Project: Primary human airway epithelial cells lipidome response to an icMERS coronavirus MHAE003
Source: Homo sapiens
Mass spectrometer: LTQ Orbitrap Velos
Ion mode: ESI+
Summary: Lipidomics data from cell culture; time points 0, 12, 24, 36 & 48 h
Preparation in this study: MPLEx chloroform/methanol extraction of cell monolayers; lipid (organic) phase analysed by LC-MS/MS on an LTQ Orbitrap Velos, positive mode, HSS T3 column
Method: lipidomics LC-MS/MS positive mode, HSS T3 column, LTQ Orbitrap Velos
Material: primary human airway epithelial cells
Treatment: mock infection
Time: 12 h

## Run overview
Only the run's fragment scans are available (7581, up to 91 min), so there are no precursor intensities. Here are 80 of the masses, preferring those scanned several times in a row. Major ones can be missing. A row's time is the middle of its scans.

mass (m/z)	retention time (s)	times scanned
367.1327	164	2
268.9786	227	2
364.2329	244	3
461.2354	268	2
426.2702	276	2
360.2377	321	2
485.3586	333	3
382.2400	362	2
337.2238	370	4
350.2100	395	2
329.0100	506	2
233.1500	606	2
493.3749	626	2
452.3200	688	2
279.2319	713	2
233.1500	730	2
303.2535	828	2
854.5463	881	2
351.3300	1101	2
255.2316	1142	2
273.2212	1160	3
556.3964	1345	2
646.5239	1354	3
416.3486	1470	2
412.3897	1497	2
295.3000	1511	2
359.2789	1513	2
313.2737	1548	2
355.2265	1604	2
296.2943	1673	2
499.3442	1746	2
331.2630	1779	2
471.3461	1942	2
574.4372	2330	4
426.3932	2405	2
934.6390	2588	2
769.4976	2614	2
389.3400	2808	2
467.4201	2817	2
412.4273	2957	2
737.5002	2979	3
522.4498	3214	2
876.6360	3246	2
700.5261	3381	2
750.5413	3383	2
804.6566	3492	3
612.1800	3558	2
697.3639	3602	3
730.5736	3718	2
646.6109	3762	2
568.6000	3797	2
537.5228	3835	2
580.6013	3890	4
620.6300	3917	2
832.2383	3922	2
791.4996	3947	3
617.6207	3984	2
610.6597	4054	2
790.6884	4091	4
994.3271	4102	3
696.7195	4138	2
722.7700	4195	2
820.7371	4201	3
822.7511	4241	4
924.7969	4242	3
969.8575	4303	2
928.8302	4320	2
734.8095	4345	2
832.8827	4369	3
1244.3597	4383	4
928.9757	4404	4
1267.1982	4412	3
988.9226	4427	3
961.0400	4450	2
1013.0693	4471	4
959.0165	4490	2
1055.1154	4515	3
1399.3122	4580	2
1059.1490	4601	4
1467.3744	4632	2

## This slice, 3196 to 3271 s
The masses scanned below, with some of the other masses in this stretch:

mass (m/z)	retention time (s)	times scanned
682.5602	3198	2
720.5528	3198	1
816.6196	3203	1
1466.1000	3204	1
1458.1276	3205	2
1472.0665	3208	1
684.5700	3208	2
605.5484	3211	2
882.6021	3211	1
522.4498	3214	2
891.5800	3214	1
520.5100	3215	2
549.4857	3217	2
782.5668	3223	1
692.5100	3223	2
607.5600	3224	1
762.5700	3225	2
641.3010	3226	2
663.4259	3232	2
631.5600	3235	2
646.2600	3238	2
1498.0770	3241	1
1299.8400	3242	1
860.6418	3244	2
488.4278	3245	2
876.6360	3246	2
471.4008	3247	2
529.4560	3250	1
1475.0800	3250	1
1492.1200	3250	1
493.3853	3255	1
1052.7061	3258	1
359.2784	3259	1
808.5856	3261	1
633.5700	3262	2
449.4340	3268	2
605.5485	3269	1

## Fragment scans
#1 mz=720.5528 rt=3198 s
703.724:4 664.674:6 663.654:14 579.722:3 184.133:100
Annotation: Tentative composition C39H79NO8P+.
Annotated peaks:
- 184.133 C10H18NO2+

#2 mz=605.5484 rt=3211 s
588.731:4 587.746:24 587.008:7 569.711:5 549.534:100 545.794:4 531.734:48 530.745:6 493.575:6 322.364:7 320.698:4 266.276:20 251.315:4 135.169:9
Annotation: Composition C39H73O4+; not identified further. This scan alone may not settle the call.

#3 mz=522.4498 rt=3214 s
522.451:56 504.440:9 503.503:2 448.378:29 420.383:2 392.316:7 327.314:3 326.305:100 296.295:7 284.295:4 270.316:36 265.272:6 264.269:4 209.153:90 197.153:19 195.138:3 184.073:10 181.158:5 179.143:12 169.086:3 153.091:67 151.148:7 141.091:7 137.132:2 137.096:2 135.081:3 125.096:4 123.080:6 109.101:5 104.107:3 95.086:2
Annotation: Likely formula C32H59NO4 ([M+H]+, ion C32H60NO4+).
Annotated peaks:
- 109.101 C8H13+
- 123.080 C8H11O+
- 125.096 C8H13O+
- 141.091 C8H13O2+
- 151.148 C11H19+
- 153.091 C9H13O2+
- 179.143 C12H19O+
- 181.158 C12H21O+
- 197.153 C12H21O2+
- 209.153 C13H21O2+
- 264.269 C18H34N+
- 270.316 C18H40N+
- 296.295 C19H38NO+
- 326.305 C20H40NO2+
- 392.316 C24H42NO3+
- 448.378 C28H50NO3+ (loss of C4H10O)
- 504.440 C32H58NO3+ (loss of H2O)
- 522.451 C32H60NO4+ precursor

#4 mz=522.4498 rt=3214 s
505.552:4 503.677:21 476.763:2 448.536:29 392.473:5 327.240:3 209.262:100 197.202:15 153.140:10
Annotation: Composition C32H60NO4+; not identified further. This scan alone may not settle the call. Some main peaks are unassigned, so the spectrum may be mixed.

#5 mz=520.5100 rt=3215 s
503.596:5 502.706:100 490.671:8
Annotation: Composition C34H66NO2+; not identified further. This scan alone may not settle the call. Some main peaks are unassigned, so the spectrum may be mixed.

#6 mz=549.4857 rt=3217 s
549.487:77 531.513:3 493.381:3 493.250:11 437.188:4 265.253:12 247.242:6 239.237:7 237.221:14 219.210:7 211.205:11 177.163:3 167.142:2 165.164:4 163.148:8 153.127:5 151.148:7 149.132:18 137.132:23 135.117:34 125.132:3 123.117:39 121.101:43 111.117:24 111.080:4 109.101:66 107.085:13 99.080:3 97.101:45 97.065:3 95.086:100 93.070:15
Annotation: Likely formula C35H66O5 ([M+H-H2O]+, ion C35H65O4+).
Annotated peaks:
- 93.070 C7H9+
- 95.086 C7H11+
- 97.101 C7H13+
- 107.085 C8H11+
- 109.101 C8H13+
- 111.117 C8H15+
- 121.101 C9H13+
- 123.117 C9H15+
- 135.117 C10H15+
- 137.132 C10H17+
- 149.132 C11H17+
- 151.148 C11H19+
- 153.127 C10H17O+
- 163.148 C12H19+
- 211.205 C14H27O+
- 219.210 C16H27+
- 237.221 C16H29O+
- 239.237 C16H31O+
- 247.242 C18H31+
- 265.253 C18H33O+
- 549.487 C35H65O4+ precursor

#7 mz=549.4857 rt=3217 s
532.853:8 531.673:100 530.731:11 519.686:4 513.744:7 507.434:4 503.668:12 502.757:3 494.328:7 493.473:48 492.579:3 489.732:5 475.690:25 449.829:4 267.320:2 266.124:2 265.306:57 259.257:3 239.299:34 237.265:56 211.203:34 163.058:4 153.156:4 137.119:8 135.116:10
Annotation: Composition C35H65O4+; not identified further. This scan alone may not settle the call.

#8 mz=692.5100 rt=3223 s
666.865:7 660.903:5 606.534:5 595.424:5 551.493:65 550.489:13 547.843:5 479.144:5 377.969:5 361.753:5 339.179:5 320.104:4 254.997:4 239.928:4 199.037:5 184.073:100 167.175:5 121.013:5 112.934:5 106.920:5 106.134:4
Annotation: Likely inorganic or metal-containing ion. This scan alone may not settle the call.

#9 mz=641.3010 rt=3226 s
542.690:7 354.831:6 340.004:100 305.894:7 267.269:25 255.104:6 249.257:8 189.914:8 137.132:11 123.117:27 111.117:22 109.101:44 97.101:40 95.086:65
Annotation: Small ions: 137.132 C10H17+, 123.117 C9H15+, 111.117 C8H15+, 109.101 C8H13+, 97.101 C7H13+, 95.086 C7H11+.

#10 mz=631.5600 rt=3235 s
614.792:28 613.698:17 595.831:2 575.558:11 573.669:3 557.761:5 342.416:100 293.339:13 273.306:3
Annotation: Tentative composition C41H75O4+. This scan alone may not settle the call. Some main peaks are unassigned, so the spectrum may be mixed.

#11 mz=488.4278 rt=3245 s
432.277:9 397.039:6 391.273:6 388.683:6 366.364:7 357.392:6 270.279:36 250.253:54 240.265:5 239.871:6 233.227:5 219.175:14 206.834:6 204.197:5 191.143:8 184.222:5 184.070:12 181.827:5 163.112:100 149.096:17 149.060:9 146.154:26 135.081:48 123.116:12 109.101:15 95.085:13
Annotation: Candidate ion formulas, none certain: C28H58NO5+, score 0.26. Small ions: 146.154 C8H20NO+, 109.101 C8H13+, 95.085 C7H11+.

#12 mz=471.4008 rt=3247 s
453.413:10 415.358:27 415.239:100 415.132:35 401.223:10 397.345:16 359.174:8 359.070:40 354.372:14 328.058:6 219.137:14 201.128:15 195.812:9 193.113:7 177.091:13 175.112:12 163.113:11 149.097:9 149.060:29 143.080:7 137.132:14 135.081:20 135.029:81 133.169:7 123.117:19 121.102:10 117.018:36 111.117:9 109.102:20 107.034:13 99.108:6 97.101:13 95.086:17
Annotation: Tentative composition C28H55O5+. This scan alone may not settle the call.
Annotated peaks:
- 95.086 C7H11+
- 97.101 C7H13+
- 107.034 C3H7O4+
- 109.102 C8H13+
- 111.117 C8H15+
- 117.018 C4H5O4+
- 121.102 C9H13+
- 123.117 C9H15+
- 135.029 C4H7O5+
- 135.081 C9H11O+
- 137.132 C10H17+
- 149.060 C9H9O2+
- 175.112 C12H15O+
- 177.091 C11H13O2+
- 201.128 C14H17O+
- 219.137 C14H19O2+
Ranked candidates for C28H54O5 [M+H]+:
- didodecyl 2-hydroxybutanedioate, CCCCCCCCCCCCOC(=O)CC(O)C(=O)OCCCCCCCCCCCC: 10%
- bis(2-butyloctyl) 2-hydroxybutanedioate, CCCCCCC(CCCC)COC(=O)CC(O)C(=O)OCC(CCCC)CCCCCC: 3%
- bis(10-methylundecyl) 2-hydroxybutanedioate, CC(C)CCCCCCCCCOC(=O)CC(O)C(=O)OCCCCCCCCCC(C)C: 3%
- none of these: 84%

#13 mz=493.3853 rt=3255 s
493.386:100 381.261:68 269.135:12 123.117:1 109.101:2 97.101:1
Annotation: Likely formula C28H54O5 ([M+Na]+, ion C28H54NaO5+).
Annotated peaks:
- 269.135 C12H22NaO5+
- 381.261 C20H38NaO5+
- 493.386 C28H54NaO5+ precursor
Ranked candidates for C28H54O5 [M+Na]+:
- dioctyl 2-(8-hydroxyoctyl)-2-methylpropanedioate, CCCCCCCCOC(=O)C(C)(CCCCCCCCO)C(=O)OCCCCCCCC: 5%
- 2-ethylhexyl 6-[6-(2-ethylhexoxy)-6-oxohexoxy]hexanoate, CCCCC(CC)COC(=O)CCCCCOCCCCCC(=O)OCC(CC)CCCC: 5%
- none of these: 90%

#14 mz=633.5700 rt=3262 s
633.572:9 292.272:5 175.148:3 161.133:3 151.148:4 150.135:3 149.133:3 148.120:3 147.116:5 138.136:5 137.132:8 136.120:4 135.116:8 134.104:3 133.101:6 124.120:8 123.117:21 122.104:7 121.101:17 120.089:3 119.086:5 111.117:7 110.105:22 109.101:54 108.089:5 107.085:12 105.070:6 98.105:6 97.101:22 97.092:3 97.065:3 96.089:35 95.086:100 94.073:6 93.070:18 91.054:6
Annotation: Small ions: 147.116 C11H15+, 137.132 C10H17+, 135.116 C10H15+, 133.101 C10H13+, 123.117 C9H15+, 121.101 C9H13+, 119.086 C9H11+, 111.117 C8H15+, 109.101 C8H13+, 107.085 C8H11+, 105.070 C8H9+, 97.101 C7H13+, 95.086 C7H11+, 93.070 C7H9+, 91.054 C7H7+.

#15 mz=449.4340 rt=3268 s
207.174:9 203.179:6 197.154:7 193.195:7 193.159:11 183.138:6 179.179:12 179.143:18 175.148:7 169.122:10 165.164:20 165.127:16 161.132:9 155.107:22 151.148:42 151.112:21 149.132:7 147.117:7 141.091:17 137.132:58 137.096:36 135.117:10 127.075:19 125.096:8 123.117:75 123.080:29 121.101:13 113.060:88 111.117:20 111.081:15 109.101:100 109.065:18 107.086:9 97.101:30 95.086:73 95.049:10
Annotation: Candidate ion formulas, none certain: C30H57O2+, score 0.76. If C30H57O2+: assigned product ions: 207.174 C14H23O+, 203.179 C15H23+, 197.154 C12H21O2+, 193.195 C14H25+, 193.159 C13H21O+, 183.138 C11H19O2+, 179.179 C13H23+, 179.143 C12H19O+, 175.148 C13H19+, 169.122 C10H17O2+, 165.164 C12H21+, 165.127 C11H17O+, 161.132 C12H17+, 155.107 C9H15O2+, 151.148 C11H19+, 151.112 C10H15O+, 149.132 C11H17+, 147.117 C11H15+, 141.091 C8H13O2+, 137.132 C10H17+, 137.096 C9H13O+, 135.117 C10H15+, 127.075 C7H11O2+, 125.096 C8H13O+, 123.117 C9H15+, 123.080 C8H11O+, 121.101 C9H13+, 113.060 C6H9O2+, 111.117 C8H15+, 111.081 C7H11O+, 109.101 C8H13+, 109.065 C7H9O+, 107.086 C8H11+, 97.101 C7H13+, 95.086 C7H11+, 95.049 C6H7O+.

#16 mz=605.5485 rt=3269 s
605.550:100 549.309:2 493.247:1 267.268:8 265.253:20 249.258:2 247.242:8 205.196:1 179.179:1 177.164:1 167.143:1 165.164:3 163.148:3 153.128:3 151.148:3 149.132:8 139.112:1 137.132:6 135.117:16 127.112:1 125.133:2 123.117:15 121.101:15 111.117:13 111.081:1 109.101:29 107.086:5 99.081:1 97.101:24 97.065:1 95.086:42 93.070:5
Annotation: Composition C39H73O4+; not identified further.
Annotated peaks:
- 93.070 C7H9+
- 95.086 C7H11+
- 97.101 C7H13+
- 107.086 C8H11+
- 109.101 C8H13+
- 111.117 C8H15+
- 121.101 C9H13+
- 123.117 C9H15+
- 125.133 C9H17+
- 135.117 C10H15+
- 137.132 C10H17+
- 149.132 C11H17+
- 151.148 C11H19+
- 153.128 C10H17O+
- 163.148 C12H19+
- 165.164 C12H21+
- 247.242 C18H31+
- 249.258 C18H33+
- 265.253 C18H33O+
- 267.268 C18H35O+
- 605.550 C39H73O4+ precursor

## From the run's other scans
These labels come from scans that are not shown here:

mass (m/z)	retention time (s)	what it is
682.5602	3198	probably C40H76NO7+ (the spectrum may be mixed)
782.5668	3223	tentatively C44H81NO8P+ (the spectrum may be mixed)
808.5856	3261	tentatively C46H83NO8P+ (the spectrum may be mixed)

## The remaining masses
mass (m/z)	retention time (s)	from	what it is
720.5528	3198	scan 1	tentatively C39H79NO8P+
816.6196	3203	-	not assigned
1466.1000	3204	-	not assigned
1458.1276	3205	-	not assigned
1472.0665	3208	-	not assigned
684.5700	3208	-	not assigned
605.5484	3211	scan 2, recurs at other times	probably C39H73O4+ (perhaps background, or a peak's tail)
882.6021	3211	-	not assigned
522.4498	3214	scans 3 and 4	probably C32H59NO4 [M+H]+
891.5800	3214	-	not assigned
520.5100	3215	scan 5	probably C34H66NO2+ (the spectrum may be mixed)
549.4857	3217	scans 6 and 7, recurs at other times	probably C35H66O5 [M+H-H2O]+ (perhaps background, or a peak's tail)
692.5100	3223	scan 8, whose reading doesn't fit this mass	not assigned
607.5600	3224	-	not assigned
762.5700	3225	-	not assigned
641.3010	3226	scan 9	not assigned
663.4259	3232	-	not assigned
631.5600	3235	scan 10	tentatively C41H75O4+ (the spectrum may be mixed)
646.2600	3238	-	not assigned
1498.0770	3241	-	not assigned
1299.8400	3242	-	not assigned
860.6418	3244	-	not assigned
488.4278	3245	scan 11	not assigned
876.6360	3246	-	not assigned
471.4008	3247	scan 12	tentatively C28H55O5+
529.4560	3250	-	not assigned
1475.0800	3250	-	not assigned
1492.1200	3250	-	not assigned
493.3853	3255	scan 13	probably C28H54O5 [M+Na]+
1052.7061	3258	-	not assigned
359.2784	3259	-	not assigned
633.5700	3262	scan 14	not assigned
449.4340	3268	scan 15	not assigned
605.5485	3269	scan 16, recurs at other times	C39H73O4+ (perhaps background, or a peak's tail)